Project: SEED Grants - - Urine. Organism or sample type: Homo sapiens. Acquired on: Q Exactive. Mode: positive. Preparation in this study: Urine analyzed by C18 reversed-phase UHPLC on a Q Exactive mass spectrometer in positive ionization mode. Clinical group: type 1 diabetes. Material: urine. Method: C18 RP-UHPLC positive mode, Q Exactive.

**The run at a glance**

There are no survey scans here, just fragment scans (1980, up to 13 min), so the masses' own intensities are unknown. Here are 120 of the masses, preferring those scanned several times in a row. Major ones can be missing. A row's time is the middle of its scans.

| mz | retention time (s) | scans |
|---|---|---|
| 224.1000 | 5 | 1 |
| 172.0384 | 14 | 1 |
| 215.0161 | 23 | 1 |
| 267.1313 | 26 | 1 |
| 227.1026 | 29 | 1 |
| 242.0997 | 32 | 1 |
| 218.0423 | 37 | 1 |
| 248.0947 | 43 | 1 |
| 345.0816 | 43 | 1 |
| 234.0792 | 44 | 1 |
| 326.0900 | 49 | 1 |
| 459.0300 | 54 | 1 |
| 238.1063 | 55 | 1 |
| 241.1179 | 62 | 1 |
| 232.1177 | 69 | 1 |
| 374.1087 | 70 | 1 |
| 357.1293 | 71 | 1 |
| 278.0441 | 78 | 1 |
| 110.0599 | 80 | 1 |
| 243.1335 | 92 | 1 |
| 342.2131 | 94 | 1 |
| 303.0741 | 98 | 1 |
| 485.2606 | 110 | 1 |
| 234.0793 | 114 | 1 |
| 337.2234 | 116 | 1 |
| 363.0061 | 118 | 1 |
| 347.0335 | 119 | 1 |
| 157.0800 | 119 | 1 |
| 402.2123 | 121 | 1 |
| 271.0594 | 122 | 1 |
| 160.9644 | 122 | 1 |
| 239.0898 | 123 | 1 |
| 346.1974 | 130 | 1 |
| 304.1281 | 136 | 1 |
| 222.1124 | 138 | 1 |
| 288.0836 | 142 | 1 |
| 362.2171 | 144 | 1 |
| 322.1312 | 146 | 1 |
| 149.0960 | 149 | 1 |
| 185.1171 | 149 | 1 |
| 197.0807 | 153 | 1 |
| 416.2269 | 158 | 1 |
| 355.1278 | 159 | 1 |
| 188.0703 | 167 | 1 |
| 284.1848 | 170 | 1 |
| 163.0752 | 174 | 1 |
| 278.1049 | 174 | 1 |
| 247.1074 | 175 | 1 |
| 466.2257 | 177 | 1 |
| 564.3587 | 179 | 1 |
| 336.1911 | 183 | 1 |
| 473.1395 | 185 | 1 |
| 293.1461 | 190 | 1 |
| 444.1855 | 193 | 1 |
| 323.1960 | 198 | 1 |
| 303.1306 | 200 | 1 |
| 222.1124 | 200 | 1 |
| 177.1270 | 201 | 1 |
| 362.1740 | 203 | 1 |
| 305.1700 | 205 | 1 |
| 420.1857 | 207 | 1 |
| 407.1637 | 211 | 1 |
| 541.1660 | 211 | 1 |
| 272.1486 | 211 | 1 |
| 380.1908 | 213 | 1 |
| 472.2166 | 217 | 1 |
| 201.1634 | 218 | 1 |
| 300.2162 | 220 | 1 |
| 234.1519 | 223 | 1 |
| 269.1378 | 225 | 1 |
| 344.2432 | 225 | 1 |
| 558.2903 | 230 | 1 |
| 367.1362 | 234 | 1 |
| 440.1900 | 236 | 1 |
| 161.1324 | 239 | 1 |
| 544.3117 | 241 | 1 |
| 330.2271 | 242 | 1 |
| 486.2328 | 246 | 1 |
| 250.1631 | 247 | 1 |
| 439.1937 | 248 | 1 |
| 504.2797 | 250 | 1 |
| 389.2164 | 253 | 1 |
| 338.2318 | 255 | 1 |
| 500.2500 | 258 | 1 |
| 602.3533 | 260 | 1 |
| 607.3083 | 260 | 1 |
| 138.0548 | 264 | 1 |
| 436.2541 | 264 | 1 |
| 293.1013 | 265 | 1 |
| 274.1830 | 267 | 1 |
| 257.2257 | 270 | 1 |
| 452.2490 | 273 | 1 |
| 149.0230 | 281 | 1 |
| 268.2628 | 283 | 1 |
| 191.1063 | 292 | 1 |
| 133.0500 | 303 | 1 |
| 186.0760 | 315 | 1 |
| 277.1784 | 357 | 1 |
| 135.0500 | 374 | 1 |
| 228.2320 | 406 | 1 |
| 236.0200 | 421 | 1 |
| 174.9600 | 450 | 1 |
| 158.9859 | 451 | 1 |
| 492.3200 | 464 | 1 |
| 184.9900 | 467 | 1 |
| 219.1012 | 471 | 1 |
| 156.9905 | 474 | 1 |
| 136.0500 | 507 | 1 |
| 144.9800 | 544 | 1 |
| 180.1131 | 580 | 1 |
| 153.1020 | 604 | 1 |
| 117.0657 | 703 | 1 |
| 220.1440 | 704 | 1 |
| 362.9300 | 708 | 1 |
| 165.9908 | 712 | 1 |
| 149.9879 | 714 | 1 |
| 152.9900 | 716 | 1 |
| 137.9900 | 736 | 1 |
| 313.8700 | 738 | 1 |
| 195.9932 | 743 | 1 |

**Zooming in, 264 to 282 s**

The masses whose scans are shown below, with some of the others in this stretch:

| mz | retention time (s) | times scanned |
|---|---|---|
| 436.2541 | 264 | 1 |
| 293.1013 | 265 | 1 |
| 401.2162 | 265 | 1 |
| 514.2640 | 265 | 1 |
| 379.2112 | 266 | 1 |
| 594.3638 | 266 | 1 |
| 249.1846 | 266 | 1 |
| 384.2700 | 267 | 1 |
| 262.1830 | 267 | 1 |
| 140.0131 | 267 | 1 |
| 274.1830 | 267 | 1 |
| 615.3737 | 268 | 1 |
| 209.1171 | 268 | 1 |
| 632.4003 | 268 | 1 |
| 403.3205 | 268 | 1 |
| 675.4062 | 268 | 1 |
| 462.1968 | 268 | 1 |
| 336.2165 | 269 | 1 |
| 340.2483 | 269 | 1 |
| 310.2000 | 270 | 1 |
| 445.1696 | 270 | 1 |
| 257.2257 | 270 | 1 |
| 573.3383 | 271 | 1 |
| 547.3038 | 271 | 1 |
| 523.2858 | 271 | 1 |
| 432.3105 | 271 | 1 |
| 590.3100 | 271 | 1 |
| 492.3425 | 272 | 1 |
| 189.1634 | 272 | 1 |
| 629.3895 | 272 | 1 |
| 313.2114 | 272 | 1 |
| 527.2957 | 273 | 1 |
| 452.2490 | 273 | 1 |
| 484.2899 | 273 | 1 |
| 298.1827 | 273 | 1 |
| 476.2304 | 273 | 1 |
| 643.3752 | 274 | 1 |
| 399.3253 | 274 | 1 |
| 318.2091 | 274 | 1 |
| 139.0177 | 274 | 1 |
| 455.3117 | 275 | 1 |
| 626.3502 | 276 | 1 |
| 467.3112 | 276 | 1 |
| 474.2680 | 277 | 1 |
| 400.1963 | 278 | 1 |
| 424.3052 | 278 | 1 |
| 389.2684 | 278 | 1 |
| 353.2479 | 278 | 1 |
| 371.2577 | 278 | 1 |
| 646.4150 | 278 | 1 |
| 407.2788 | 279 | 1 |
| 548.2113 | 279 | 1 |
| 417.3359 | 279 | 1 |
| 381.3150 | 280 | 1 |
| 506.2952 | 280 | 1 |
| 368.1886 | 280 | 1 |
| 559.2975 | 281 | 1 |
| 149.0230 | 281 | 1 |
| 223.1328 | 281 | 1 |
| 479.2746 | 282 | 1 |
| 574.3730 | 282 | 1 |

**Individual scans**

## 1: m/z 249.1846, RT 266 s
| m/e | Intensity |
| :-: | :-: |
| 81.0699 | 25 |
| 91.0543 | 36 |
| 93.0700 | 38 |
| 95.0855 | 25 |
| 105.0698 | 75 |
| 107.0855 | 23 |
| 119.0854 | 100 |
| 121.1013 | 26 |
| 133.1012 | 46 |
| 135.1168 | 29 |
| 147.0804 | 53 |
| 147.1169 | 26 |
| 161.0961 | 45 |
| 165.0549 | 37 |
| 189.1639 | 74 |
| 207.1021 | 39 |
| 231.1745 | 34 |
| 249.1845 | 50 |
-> Ion C16H25O2+, likely [M+H]+ of C16H24O2; structure open. Estimated probability 0.78.
Peak formulas, by exact mass: 81.0699 C6H9+; 91.0543 C7H7+; 93.0700 C7H9+; 95.0855 C7H11+; 105.0698 C8H9+; 107.0855 C8H11+; 119.0854 C9H11+; 121.1013 C9H13+; 133.1012 C10H13+; 135.1168 C10H15+; 147.0804 C10H11O+; 147.1169 C11H15+; 161.0961 C11H13O+ (loss of C5H12O); 189.1639 C14H21+ (loss of C2H4O2); 231.1745 C16H23O+ (loss of H2O); 249.1845 C16H25O2+ (precursor)

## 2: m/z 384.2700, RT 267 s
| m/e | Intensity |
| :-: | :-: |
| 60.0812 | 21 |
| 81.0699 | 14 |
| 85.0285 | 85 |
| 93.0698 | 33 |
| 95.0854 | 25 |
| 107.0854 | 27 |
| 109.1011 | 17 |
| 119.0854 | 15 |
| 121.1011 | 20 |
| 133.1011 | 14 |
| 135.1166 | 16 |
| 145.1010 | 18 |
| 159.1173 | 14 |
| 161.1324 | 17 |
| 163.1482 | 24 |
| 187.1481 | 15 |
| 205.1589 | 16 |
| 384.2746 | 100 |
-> Low-mass fragments fit 163.1482 C12H19+, 161.1324 C12H17+, 159.1173 C12H15+, 145.1010 C11H13+, 135.1166 C10H15+, 133.1011 C10H13+, 121.1011 C9H13+, 119.0854 C9H11+, 109.1011 C8H13+, 107.0854 C8H11+, 95.0854 C7H11+, 93.0698 C7H9+, 85.0285 C4H5O2+, 81.0699 C6H9+, 60.0812 C3H10N+.

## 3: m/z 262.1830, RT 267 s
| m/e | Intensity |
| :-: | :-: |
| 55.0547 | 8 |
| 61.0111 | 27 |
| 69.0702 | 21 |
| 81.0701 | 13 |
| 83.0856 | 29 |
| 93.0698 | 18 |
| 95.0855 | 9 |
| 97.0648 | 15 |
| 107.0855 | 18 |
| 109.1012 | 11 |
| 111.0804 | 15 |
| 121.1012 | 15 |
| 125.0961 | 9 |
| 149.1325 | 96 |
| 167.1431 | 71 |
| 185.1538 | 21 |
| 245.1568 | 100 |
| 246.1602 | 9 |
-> Precursor ion composition C13H28NO2S+; no structure assigned.
Peak formulas, by exact mass: 55.0547 C4H7+; 61.0111 C2H5S+; 69.0702 C5H9+; 81.0701 C6H9+; 83.0856 C6H11+; 93.0698 C7H9+; 95.0855 C7H11+; 97.0648 C6H9O+; 107.0855 C8H11+; 109.1012 C8H13+; 111.0804 C7H11O+; 121.1012 C9H13+; 125.0961 C8H13O+; 149.1325 C11H17+; 167.1431 C11H19O+; 185.1538 C11H21O2+ (loss of C2H7NS); 245.1568 C13H25O2S+ (loss of NH3)

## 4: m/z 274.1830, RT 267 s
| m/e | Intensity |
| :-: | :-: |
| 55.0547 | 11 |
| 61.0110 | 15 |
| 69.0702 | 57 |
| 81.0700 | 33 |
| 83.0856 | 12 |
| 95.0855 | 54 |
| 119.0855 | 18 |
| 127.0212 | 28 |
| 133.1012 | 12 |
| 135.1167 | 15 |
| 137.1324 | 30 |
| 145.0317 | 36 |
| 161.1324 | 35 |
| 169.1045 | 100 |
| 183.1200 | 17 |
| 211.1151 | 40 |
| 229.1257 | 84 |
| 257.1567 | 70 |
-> Ion formula C14H28NO2S+; adduct and structure open. Estimated probability 0.93.
Peak formulas, by exact mass: 55.0547 C4H7+; 61.0110 C2H5S+; 69.0702 C5H9+; 81.0700 C6H9+; 83.0856 C6H11+; 95.0855 C7H11+; 119.0855 C9H11+; 127.0212 C6H7OS+; 133.1012 C10H13+; 135.1167 C10H15+; 137.1324 C10H17+; 145.0317 C6H9O2S+; 161.1324 C12H17+; 169.1045 C10H17S+; 183.1200 C11H19S+ (loss of C3H9NO2); 211.1151 C12H19OS+; 229.1257 C12H21O2S+ (loss of C2H7N); 257.1567 C14H25O2S+ (loss of NH3)

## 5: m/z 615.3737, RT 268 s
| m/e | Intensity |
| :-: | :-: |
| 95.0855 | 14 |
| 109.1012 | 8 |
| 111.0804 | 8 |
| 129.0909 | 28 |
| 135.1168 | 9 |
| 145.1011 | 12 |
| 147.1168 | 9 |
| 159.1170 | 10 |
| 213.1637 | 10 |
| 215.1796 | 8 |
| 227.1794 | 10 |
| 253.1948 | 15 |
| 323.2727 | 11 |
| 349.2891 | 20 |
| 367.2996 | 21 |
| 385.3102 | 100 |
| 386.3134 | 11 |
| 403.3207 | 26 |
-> Ion C32H55O11+, likely [M+H]+ of C32H54O11; structure open. Estimated probability 0.93. Class: Steroids and steroid derivatives.
Peak formulas, by exact mass: 95.0855 C7H11+; 109.1012 C8H13+; 111.0804 C7H11O+; 129.0909 C7H13O2+; 135.1168 C10H15+; 145.1011 C11H13+; 147.1168 C11H15+; 159.1170 C12H15+; 213.1637 C16H21+; 215.1796 C16H23+; 227.1794 C17H23+; 253.1948 C19H25+; 323.2727 C24H35+; 385.3102 C26H41O2+; 403.3207 C26H43O3+

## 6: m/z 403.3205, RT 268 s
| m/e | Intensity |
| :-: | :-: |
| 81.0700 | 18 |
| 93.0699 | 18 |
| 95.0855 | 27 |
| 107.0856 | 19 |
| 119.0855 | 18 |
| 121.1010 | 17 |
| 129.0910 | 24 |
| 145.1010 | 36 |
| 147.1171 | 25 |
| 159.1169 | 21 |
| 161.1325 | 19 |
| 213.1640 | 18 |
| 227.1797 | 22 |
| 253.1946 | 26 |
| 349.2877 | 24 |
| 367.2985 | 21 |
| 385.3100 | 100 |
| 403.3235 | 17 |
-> Ion formula C26H43O3+; adduct and structure open. Estimated probability 1.00. Class: Steroids and steroid derivatives.
Peak formulas, by exact mass: 81.0700 C6H9+; 93.0699 C7H9+; 95.0855 C7H11+; 107.0856 C8H11+; 119.0855 C9H11+; 121.1010 C9H13+; 129.0910 C7H13O2+; 145.1010 C11H13+; 147.1171 C11H15+; 159.1169 C12H15+; 161.1325 C12H17+; 213.1640 C16H21+; 227.1797 C17H23+; 349.2877 C26H37+ (loss of 3 H2O); 367.2985 C26H39O+ (loss of 2 H2O); 385.3100 C26H41O2+ (loss of H2O); 403.3235 C26H43O3+ (precursor)

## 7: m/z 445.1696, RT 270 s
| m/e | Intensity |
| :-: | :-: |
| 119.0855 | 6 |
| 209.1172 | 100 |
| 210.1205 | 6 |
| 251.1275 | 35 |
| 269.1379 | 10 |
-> Ion C20H29O11+, likely [M+H]+ of C20H28O11; structure open. Estimated probability 0.90.
Peak formulas, by exact mass: 119.0855 C9H11+; 209.1172 C12H17O3+; 251.1275 C14H19O4+; 269.1379 C14H21O5+
Chance of each structure for C20H28O11 [M+H]+: CCCCCc1oc(CCC(=O)OC2OC(C(=O)O)C(O)C(O)C2O)c(C(=O)O)c1C (in silico) 0.11; something else 0.89

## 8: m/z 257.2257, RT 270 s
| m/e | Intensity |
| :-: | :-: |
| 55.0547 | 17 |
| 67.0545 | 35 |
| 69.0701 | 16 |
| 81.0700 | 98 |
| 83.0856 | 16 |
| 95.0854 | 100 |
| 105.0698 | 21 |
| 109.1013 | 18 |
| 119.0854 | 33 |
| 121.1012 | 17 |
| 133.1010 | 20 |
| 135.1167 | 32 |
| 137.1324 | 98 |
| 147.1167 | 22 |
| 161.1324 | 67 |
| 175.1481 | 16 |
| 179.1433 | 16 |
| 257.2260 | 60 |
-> Ion formula C19H29+; adduct and structure open. Estimated probability 0.96.
Peak formulas, by exact mass: 55.0547 C4H7+; 67.0545 C5H7+; 69.0701 C5H9+; 81.0700 C6H9+; 83.0856 C6H11+; 95.0854 C7H11+; 105.0698 C8H9+; 109.1013 C8H13+; 119.0854 C9H11+; 121.1012 C9H13+; 133.1010 C10H13+; 135.1167 C10H15+; 137.1324 C10H17+; 147.1167 C11H15+; 161.1324 C12H17+ (loss of C7H12); 175.1481 C13H19+ (loss of C6H10); 257.2260 C19H29+ (precursor)

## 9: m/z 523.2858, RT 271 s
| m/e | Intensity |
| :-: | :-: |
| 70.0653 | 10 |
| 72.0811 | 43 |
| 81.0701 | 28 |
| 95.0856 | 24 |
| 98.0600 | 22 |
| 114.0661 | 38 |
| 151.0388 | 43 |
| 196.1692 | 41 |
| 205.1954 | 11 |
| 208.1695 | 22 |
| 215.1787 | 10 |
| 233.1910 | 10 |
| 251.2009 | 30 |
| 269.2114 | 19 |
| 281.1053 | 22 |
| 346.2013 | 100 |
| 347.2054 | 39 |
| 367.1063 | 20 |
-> Ion formula probably C23H43N2O11+. This scan alone may not settle the call. Estimated probability 0.65.
Peak formulas, by exact mass: 70.0653 C4H8N+; 72.0811 C4H10N+; 81.0701 C6H9+; 95.0856 C7H11+; 98.0600 C5H8NO+; 151.0388 C8H7O3+; 196.1692 C12H22NO+; 205.1954 C15H25+; 208.1695 C13H22NO+; 215.1787 C16H23+; 251.2009 C16H27O2+; 269.2114 C16H29O3+; 281.1053 C17H15NO3+•; 346.2013 C20H28NO4+

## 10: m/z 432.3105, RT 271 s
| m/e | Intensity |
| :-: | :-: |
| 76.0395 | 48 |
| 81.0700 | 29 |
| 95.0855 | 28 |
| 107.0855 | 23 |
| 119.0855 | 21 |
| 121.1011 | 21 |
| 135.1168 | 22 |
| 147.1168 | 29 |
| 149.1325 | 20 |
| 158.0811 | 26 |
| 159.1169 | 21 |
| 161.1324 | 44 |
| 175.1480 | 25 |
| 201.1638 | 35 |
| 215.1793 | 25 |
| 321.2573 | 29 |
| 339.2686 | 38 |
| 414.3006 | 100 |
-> Ion formula C26H42NO4+; adduct and structure open. Estimated probability 1.00. Class: Steroids and steroid derivatives.
Peak formulas, by exact mass: 76.0395 C2H6NO2+; 81.0700 C6H9+; 95.0855 C7H11+; 107.0855 C8H11+; 119.0855 C9H11+; 121.1011 C9H13+; 135.1168 C10H15+; 147.1168 C11H15+; 149.1325 C11H17+; 158.0811 C7H12NO3+; 159.1169 C12H15+; 161.1324 C12H17+; 175.1480 C13H19+; 201.1638 C15H21+; 215.1793 C16H23+; 321.2573 C24H33+; 339.2686 C24H35O+ (loss of C2H7NO3); 414.3006 C26H40NO3+ (loss of H2O)

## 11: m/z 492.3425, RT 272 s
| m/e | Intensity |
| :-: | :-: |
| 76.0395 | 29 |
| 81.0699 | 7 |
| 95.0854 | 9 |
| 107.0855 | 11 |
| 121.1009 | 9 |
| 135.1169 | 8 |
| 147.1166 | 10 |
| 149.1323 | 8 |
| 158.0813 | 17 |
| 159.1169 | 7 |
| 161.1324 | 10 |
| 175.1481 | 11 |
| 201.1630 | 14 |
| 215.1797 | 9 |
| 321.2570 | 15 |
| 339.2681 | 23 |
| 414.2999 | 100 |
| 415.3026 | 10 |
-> Ion C27H46N3O5+, likely [M+H]+ of C27H45N3O5; structure open. Estimated probability 0.83.
Peak formulas, by exact mass: 76.0395 C2H6NO2+; 81.0699 C6H9+; 95.0854 C7H11+; 107.0855 C8H11+; 121.1009 C9H13+; 135.1169 C10H15+; 147.1166 C11H15+; 149.1323 C11H17+; 158.0813 C7H12NO3+; 159.1169 C12H15+; 161.1324 C12H17+; 175.1481 C13H19+; 201.1630 C15H21+; 215.1797 C16H23+; 321.2570 C24H33+; 339.2681 C24H35O+; 414.2999 C26H40NO3+ (loss of CH6N2O2)
Chance of each structure for C27H45N3O5 [M+H]+: CC(CCC(=O)NCC(=O)O)C1CCC2C3C(O)CC4CC(NC(N)=O)CCC4(C)C3CCC12C (in silico) 0.15; something else 0.85

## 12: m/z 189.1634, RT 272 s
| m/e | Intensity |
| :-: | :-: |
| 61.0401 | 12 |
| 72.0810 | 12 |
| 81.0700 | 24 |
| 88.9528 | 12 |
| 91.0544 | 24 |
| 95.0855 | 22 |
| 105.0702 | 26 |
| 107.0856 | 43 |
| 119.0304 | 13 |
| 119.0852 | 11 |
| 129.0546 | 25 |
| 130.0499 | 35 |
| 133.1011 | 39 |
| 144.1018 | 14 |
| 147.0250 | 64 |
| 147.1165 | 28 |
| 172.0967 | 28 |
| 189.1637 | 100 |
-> Ion formula C14H21+; adduct and structure open.

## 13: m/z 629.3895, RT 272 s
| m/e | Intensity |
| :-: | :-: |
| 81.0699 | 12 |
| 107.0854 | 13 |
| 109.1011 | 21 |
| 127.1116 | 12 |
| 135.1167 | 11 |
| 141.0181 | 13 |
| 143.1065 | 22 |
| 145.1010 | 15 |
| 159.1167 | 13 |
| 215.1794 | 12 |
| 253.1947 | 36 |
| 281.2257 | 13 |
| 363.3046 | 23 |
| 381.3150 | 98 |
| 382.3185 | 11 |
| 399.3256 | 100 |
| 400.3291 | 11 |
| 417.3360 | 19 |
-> Ion C33H57O11+, likely [M+H]+ of C33H56O11; structure open. Estimated probability 0.93. Class: Steroids and steroid derivatives.
Peak formulas, by exact mass: 81.0699 C6H9+; 107.0854 C8H11+; 109.1011 C8H13+; 127.1116 C8H15O+; 135.1167 C10H15+; 141.0181 C6H5O4+; 143.1065 C8H15O2+; 145.1010 C11H13+; 159.1167 C12H15+; 215.1794 C16H23+; 253.1947 C19H25+; 281.2257 C21H29+; 399.3256 C27H43O2+; 417.3360 C27H45O3+

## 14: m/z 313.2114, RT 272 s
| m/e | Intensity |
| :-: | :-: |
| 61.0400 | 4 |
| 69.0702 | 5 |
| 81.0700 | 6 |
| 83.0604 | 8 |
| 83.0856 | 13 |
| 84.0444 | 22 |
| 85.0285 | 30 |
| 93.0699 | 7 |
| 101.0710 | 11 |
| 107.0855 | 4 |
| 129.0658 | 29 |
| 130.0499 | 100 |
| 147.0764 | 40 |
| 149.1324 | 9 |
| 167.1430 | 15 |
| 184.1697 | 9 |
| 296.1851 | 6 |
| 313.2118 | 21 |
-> Ion formula C16H29N2O4+; adduct and structure open. Estimated probability 1.00. Class: Carboxylic acids and derivatives.
Peak formulas, by exact mass: 69.0702 C5H9+; 81.0700 C6H9+; 83.0604 C4H7N2+; 83.0856 C6H11+; 84.0444 C4H6NO+; 85.0285 C4H5O2+; 93.0699 C7H9+; 101.0710 C4H9N2O+; 107.0855 C8H11+; 129.0658 C5H9N2O2+; 130.0499 C5H8NO3+; 147.0764 C5H11N2O3+; 149.1324 C11H17+; 167.1430 C11H19O+; 184.1697 C11H22NO+; 296.1851 C16H26NO4+ (loss of NH3); 313.2118 C16H29N2O4+ (precursor)

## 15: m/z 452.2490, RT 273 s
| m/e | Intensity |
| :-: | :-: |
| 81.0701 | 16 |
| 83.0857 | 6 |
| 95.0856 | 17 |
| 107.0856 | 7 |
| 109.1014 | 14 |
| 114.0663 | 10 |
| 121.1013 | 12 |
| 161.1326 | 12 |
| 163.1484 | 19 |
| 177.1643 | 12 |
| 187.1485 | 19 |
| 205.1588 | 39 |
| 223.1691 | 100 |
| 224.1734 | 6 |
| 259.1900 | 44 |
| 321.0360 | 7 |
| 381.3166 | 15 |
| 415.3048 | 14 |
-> Ion C20H38NO10+, likely [M+NH4]+ of C20H34O10; structure open. Estimated probability 0.96. Class: Fatty Acyls.
Peak formulas, by exact mass: 81.0701 C6H9+; 83.0857 C6H11+; 95.0856 C7H11+; 107.0856 C8H11+; 109.1014 C8H13+; 121.1013 C9H13+; 161.1326 C12H17+; 163.1484 C12H19+; 177.1643 C13H21+; 187.1485 C14H19+; 205.1588 C14H21O+; 223.1691 C14H23O2+; 259.1900 C14H27O4+

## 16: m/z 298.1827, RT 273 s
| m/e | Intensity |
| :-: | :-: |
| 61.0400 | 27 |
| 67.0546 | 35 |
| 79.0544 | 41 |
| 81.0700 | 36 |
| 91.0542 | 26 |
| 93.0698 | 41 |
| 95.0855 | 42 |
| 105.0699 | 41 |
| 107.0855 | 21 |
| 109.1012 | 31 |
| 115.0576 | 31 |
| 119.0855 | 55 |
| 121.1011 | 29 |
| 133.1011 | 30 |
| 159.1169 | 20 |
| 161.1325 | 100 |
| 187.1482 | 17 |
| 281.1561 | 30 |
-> Precursor ion composition C16H28NO2S+; no structure assigned.
Peak formulas, by exact mass: 67.0546 C5H7+; 79.0544 C6H7+; 81.0700 C6H9+; 91.0542 C7H7+; 93.0698 C7H9+; 95.0855 C7H11+; 105.0699 C8H9+; 107.0855 C8H11+; 109.1012 C8H13+; 115.0576 C6H11S+; 119.0855 C9H11+; 121.1011 C9H13+; 133.1011 C10H13+; 159.1169 C12H15+; 161.1325 C12H17+; 187.1482 C14H19+; 281.1561 C16H25O2S+ (loss of NH3)

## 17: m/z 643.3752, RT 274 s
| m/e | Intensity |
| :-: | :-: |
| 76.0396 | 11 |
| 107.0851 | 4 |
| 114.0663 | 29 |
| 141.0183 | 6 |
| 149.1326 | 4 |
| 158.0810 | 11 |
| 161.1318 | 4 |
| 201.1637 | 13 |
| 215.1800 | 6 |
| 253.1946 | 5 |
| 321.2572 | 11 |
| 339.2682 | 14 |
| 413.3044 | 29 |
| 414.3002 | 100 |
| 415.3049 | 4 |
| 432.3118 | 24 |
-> Low-mass fragments fit 158.0810 C7H12NO3+, 141.0183 C6H5O4+, 114.0663 C4H8N3O+, 76.0396 C2H6NO2+.

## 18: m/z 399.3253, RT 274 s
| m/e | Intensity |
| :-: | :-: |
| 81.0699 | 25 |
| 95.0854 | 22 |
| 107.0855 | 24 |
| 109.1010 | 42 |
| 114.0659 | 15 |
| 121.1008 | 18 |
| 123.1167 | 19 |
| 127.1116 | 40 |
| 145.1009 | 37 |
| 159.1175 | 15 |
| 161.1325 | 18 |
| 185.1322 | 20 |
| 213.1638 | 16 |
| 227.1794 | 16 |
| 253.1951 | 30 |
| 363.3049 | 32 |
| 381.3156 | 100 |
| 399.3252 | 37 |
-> Ion formula C27H43O2+; adduct and structure open. Estimated probability 1.00. Class: Steroids and steroid derivatives.
Peak formulas, by exact mass: 81.0699 C6H9+; 95.0854 C7H11+; 107.0855 C8H11+; 109.1010 C8H13+; 121.1008 C9H13+; 123.1167 C9H15+; 127.1116 C8H15O+; 145.1009 C11H13+; 159.1175 C12H15+; 161.1325 C12H17+; 185.1322 C14H17+; 213.1638 C16H21+; 227.1794 C17H23+; 253.1951 C19H25+; 363.3049 C27H39+ (loss of 2 H2O); 381.3156 C27H41O+ (loss of H2O); 399.3252 C27H43O2+ (precursor)

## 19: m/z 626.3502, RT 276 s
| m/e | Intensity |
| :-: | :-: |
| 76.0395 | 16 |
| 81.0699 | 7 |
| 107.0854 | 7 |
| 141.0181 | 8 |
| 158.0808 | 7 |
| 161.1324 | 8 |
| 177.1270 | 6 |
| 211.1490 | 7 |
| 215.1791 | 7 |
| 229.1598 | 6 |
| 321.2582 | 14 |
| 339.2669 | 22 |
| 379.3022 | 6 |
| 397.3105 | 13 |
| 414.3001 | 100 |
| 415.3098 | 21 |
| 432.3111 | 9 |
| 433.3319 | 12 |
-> Ion C32H52NO11+, likely [M+H]+ of C32H51NO11; structure open. Estimated probability 0.96. Class: Steroids and steroid derivatives.
Peak formulas, by exact mass: 76.0395 C2H6NO2+; 81.0699 C6H9+; 107.0854 C8H11+; 141.0181 C6H5O4+; 158.0808 C7H12NO3+; 161.1324 C12H17+; 177.1270 C12H17O+; 211.1490 C16H19+; 215.1791 C16H23+; 321.2582 C24H33+; 339.2669 C24H35O+; 397.3105 C27H41O2+; 414.3001 C26H40NO3+; 432.3111 C26H42NO4+; 433.3319 C27H45O4+
Chance of each structure for C32H51NO11 [M+H]+: Glycochenodeoxycholic acid 3-glucuronide, CC(CCC(=O)NCC(=O)O)C1CCC2C3C(O)CC4CC(OC5OC(C(=O)O)C(O)C(O)C5O)CCC4(C)C3CCC12C 0.17; CC(CCC(=O)NCC(=O)O)C1CCC2C3CCC4CC(OC5OC(C(=O)O)C(O)C(O)C5O)CCC4(C)C3CC(O)C12C (in silico) 0.12; something else 0.71

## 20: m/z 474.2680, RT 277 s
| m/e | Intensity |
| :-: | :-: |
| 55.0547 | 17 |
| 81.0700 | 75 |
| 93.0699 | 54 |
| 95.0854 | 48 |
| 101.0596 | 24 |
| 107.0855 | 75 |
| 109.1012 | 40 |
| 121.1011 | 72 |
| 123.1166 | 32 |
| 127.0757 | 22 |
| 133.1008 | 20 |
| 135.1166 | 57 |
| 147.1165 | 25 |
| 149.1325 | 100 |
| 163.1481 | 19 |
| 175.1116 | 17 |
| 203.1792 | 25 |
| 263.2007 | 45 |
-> Ion C23H40NO9+, likely [M+NH4]+ of C23H36O9; structure open. Estimated probability 0.95.
Peak formulas, by exact mass: 55.0547 C4H7+; 81.0700 C6H9+; 93.0699 C7H9+; 95.0854 C7H11+; 101.0596 C5H9O2+; 107.0855 C8H11+; 109.1012 C8H13+; 121.1011 C9H13+; 123.1166 C9H15+; 127.0757 C7H11O2+; 133.1008 C10H13+; 135.1166 C10H15+; 147.1165 C11H15+; 149.1325 C11H17+; 163.1481 C12H19+; 175.1116 C12H15O+; 203.1792 C15H23+; 263.2007 C17H27O2+

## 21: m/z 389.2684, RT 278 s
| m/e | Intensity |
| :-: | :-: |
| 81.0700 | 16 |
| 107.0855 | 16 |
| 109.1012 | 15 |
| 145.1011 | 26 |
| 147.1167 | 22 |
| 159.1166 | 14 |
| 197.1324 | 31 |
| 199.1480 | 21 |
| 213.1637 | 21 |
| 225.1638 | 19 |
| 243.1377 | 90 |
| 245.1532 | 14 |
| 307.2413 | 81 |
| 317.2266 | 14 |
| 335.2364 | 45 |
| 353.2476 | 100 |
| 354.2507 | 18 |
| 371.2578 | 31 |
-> Ion formula C24H37O4+; adduct and structure open. Estimated probability 1.00. Class: Steroids and steroid derivatives.
Peak formulas, by exact mass: 81.0700 C6H9+; 107.0855 C8H11+; 109.1012 C8H13+; 145.1011 C11H13+; 147.1167 C11H15+; 159.1166 C12H15+; 197.1324 C15H17+; 199.1480 C15H19+; 213.1637 C16H21+; 225.1638 C17H21+; 243.1377 C16H19O2+; 245.1532 C16H21O2+; 307.2413 C23H31+; 317.2266 C24H29+; 335.2364 C24H31O+ (loss of 3 H2O); 353.2476 C24H33O2+ (loss of 2 H2O); 371.2578 C24H35O3+ (loss of H2O)

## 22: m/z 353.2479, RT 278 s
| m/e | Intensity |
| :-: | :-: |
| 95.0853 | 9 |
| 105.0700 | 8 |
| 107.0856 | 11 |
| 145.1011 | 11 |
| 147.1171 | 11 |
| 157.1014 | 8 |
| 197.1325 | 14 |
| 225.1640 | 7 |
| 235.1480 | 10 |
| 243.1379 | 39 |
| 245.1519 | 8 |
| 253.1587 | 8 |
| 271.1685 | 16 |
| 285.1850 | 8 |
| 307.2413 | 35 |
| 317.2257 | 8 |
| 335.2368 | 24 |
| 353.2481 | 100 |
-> Ion formula C24H33O2+; adduct and structure open. Estimated probability 1.00. Class: Steroids and steroid derivatives.
Peak formulas, by exact mass: 95.0853 C7H11+; 105.0700 C8H9+; 107.0856 C8H11+; 145.1011 C11H13+; 147.1171 C11H15+; 157.1014 C12H13+; 197.1325 C15H17+; 225.1640 C17H21+; 235.1480 C18H19+; 243.1379 C16H19O2+; 253.1587 C18H21O+; 271.1685 C18H23O2+ (loss of C6H10); 285.1850 C19H25O2+ (loss of C5H8); 307.2413 C23H31+ (loss of CH2O2); 317.2257 C24H29+ (loss of 2 H2O); 335.2368 C24H31O+ (loss of H2O); 353.2481 C24H33O2+ (precursor)

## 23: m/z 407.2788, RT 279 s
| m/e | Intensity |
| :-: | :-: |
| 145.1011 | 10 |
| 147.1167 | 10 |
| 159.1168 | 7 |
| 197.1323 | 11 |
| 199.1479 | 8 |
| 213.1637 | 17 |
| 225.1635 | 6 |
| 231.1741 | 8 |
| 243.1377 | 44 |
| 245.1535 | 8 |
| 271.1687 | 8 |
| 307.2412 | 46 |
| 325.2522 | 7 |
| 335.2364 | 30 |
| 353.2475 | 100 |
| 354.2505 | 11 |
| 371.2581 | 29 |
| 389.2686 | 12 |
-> [M+H]+, C24H38O5, OC1CC2CC(O)CCC2(C)C2CC(=O)C3(C)C(C(C)CCC(=O)O)CCC3C12, 3-alpha-7-beta-12-keto [level 2] Stereochemistry is not determined. Belongs to Steroids and steroid derivatives.
Peak formulas, by exact mass: 145.1011 C11H13+; 147.1167 C11H15+; 159.1168 C12H15+; 197.1323 C15H17+; 199.1479 C15H19+; 213.1637 C16H21+; 231.1741 C16H23O+; 245.1535 C16H21O2+; 307.2412 C23H31+; 325.2522 C23H33O+; 335.2364 C24H31O+; 353.2475 C24H33O2+ (loss of 3 H2O); 371.2581 C24H35O3+ (loss of 2 H2O); 389.2686 C24H37O4+ (loss of H2O)

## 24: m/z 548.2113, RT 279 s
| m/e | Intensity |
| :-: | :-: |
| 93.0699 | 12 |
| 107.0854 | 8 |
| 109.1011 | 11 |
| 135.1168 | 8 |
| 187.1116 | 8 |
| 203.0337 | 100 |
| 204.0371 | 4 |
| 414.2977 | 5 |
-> Ion formula probably C27H34NO11+. Estimated probability 0.79.
Peak formulas, by exact mass: 93.0699 C7H9+; 107.0854 C8H11+; 109.1011 C8H13+; 135.1168 C10H15+; 187.1116 C13H15O+; 203.0337 C11H7O4+

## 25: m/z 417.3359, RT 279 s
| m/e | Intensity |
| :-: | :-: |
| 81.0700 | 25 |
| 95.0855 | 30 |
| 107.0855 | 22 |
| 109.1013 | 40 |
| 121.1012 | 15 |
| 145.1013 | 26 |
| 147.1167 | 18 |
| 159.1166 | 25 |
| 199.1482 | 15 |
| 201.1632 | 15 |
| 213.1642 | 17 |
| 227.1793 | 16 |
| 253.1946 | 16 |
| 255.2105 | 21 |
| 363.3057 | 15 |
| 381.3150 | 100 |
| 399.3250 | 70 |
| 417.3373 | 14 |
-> Ion formula C27H45O3+; adduct and structure open. Estimated probability 1.00. Class: Steroids and steroid derivatives.
Peak formulas, by exact mass: 81.0700 C6H9+; 95.0855 C7H11+; 107.0855 C8H11+; 109.1013 C8H13+; 121.1012 C9H13+; 145.1013 C11H13+; 147.1167 C11H15+; 159.1166 C12H15+; 199.1482 C15H19+; 201.1632 C15H21+; 213.1642 C16H21+; 227.1793 C17H23+; 255.2105 C19H27+; 363.3057 C27H39+ (loss of 3 H2O); 381.3150 C27H41O+ (loss of 2 H2O); 399.3250 C27H43O2+ (loss of H2O); 417.3373 C27H45O3+ (precursor)

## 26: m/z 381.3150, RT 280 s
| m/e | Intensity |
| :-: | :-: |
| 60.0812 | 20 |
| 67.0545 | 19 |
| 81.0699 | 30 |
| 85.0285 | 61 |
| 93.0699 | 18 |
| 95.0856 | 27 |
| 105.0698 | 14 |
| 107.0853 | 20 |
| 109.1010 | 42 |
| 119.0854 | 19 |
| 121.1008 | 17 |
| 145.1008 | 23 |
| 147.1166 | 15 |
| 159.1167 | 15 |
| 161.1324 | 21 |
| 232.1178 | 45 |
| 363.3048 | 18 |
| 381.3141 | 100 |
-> Ion formula probably C27H41O+. May be an in-source fragment. Estimated probability 0.70.
Peak formulas, by exact mass: 67.0545 C5H7+; 81.0699 C6H9+; 93.0699 C7H9+; 95.0856 C7H11+; 105.0698 C8H9+; 107.0853 C8H11+; 109.1010 C8H13+; 119.0854 C9H11+; 121.1008 C9H13+; 145.1008 C11H13+; 147.1166 C11H15+; 159.1167 C12H15+; 161.1324 C12H17+; 363.3048 C27H39+ (loss of H2O); 381.3141 C27H41O+ (precursor)

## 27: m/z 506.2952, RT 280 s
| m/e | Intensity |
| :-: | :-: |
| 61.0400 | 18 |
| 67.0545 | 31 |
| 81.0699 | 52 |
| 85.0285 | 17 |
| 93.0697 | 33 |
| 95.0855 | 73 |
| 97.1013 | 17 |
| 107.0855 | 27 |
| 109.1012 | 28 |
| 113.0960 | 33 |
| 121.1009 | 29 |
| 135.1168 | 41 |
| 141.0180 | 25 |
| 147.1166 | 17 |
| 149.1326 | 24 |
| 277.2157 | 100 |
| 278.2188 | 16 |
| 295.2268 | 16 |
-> Ion C24H44NO10+, likely [M+NH4]+ of C24H40O10; structure open. Estimated probability 0.95.
Peak formulas, by exact mass: 67.0545 C5H7+; 81.0699 C6H9+; 85.0285 C4H5O2+; 93.0697 C7H9+; 95.0855 C7H11+; 97.1013 C7H13+; 107.0855 C8H11+; 109.1012 C8H13+; 113.0960 C7H13O+; 121.1009 C9H13+; 135.1168 C10H15+; 141.0180 C6H5O4+; 147.1166 C11H15+; 149.1326 C11H17+; 277.2157 C18H29O2+; 295.2268 C18H31O3+

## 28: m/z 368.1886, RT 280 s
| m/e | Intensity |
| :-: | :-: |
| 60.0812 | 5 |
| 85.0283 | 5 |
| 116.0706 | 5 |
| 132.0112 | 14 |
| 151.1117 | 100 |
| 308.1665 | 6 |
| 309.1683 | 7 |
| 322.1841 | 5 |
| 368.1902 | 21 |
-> Ion C19H30NO4S+, likely [M+H]+ of C19H29NO4S; structure open. Estimated probability 0.77.
Peak formulas, by exact mass: 60.0812 C3H10N+; 85.0283 C4H5O2+; 116.0706 C5H10NO2+; 132.0112 C4H6NO2S+; 151.1117 C10H15O+; 308.1665 C17H26NO2S+ (loss of C2H4O2); 322.1841 C18H28NO2S+ (loss of CH2O2); 368.1902 C19H30NO4S+ (precursor)

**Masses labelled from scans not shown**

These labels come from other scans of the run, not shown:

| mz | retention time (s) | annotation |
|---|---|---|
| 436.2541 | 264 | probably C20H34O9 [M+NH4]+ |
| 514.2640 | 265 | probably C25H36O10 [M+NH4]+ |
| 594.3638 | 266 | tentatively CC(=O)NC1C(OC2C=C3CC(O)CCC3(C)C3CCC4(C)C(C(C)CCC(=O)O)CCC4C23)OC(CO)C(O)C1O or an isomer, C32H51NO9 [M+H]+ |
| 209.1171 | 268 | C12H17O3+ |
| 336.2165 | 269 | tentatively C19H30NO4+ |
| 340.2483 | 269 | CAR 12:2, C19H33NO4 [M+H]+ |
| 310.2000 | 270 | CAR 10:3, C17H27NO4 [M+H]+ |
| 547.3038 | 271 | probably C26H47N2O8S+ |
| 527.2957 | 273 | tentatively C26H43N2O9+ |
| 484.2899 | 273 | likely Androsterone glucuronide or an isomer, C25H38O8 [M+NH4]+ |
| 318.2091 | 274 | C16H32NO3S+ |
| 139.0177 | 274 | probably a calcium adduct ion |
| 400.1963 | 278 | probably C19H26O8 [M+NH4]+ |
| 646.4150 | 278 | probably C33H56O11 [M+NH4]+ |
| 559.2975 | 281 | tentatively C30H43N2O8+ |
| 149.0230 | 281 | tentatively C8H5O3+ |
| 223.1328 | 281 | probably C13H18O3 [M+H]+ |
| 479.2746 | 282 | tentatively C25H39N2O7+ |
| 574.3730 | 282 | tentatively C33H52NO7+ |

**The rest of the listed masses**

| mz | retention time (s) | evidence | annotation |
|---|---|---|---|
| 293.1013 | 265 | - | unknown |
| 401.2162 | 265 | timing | probably [M+H-H2O]+ of the molecule that gives 436.2541 (C20H34O9) |
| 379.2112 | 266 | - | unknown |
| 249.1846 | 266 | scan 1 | probably C16H24O2 [M+H]+ |
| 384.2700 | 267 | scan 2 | unknown |
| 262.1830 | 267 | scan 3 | C13H28NO2S+ |
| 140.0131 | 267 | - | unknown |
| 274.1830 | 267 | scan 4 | C14H28NO2S+ |
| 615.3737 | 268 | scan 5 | probably C32H54O11 [M+H]+ |
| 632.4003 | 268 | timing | probably [M+NH4]+ of the molecule that gives 615.3737 (C32H54O11) |
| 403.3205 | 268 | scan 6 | C26H43O3+ |
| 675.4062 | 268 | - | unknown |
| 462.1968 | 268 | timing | probably [M+NH4]+ of the molecule that gives 445.1696 (C20H28O11) |
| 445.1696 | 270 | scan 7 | probably C20H28O11 [M+H]+ |
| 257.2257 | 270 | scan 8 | C19H29+ |
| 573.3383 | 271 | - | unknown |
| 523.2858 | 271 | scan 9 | tentatively C23H43N2O11+ |
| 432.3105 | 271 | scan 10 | C26H42NO4+ |
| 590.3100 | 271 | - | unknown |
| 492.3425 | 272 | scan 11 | probably C27H45N3O5 [M+H]+ |
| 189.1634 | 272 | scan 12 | probably C14H21+ |
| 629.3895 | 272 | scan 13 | probably C33H56O11 [M+H]+ |
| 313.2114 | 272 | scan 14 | C16H29N2O4+ |
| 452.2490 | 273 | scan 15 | probably C20H34O10 [M+NH4]+ |
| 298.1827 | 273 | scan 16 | C16H28NO2S+ |
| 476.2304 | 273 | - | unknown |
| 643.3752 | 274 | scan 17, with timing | probably [M+NH4]+ of the molecule that gives 626.3502 (C32H51NO11) |
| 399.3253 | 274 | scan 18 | C27H43O2+ |
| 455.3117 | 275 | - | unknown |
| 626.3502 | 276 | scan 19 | probably C32H51NO11 [M+H]+ |
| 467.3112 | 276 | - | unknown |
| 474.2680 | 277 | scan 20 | probably C23H36O9 [M+NH4]+ |
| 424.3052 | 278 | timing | probably [M+NH4]+ of the molecule that gives 407.2788 (putatively 3-alpha-7-beta-12-keto) |
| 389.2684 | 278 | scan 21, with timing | probably [M+H-H2O]+ of the molecule that gives 407.2788 (putatively 3-alpha-7-beta-12-keto) |
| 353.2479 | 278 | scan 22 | C24H33O2+ |
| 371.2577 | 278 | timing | probably [M+H-2H2O]+ of the molecule that gives 407.2788 (putatively 3-alpha-7-beta-12-keto) |
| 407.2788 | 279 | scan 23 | putatively 3-alpha-7-beta-12-keto, C24H38O5 [M+H]+ |
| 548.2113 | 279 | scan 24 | tentatively C27H34NO11+ |
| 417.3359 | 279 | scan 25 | C27H45O3+ |
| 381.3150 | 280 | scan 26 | tentatively C27H41O+ |
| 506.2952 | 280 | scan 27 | probably C24H40O10 [M+NH4]+ |
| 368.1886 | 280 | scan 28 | probably C19H29NO4S [M+H]+ |

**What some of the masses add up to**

- At 264 s, 2 masses probably come from one molecule, C20H34O9: 436.2541 [M+NH4]+ and 401.2162 [M+H-H2O]+.
- At 268 s, 2 masses probably come from one molecule, C32H54O11: 615.3737 [M+H]+ and 632.4003 [M+NH4]+.
- At 270 s, 2 masses probably come from one molecule, C20H28O11: 445.1696 [M+H]+ and 462.1968 [M+NH4]+.
- At 276 s, 2 masses probably come from one molecule, C32H51NO11: 626.3502 [M+H]+ and 643.3752 [M+NH4]+.
- At 279 s, 4 masses probably come from one molecule, putatively 3-alpha-7-beta-12-keto (C24H38O5): 407.2788 [M+H]+, 424.3052 [M+NH4]+, 389.2684 [M+H-H2O]+ and 371.2577 [M+H-2H2O]+.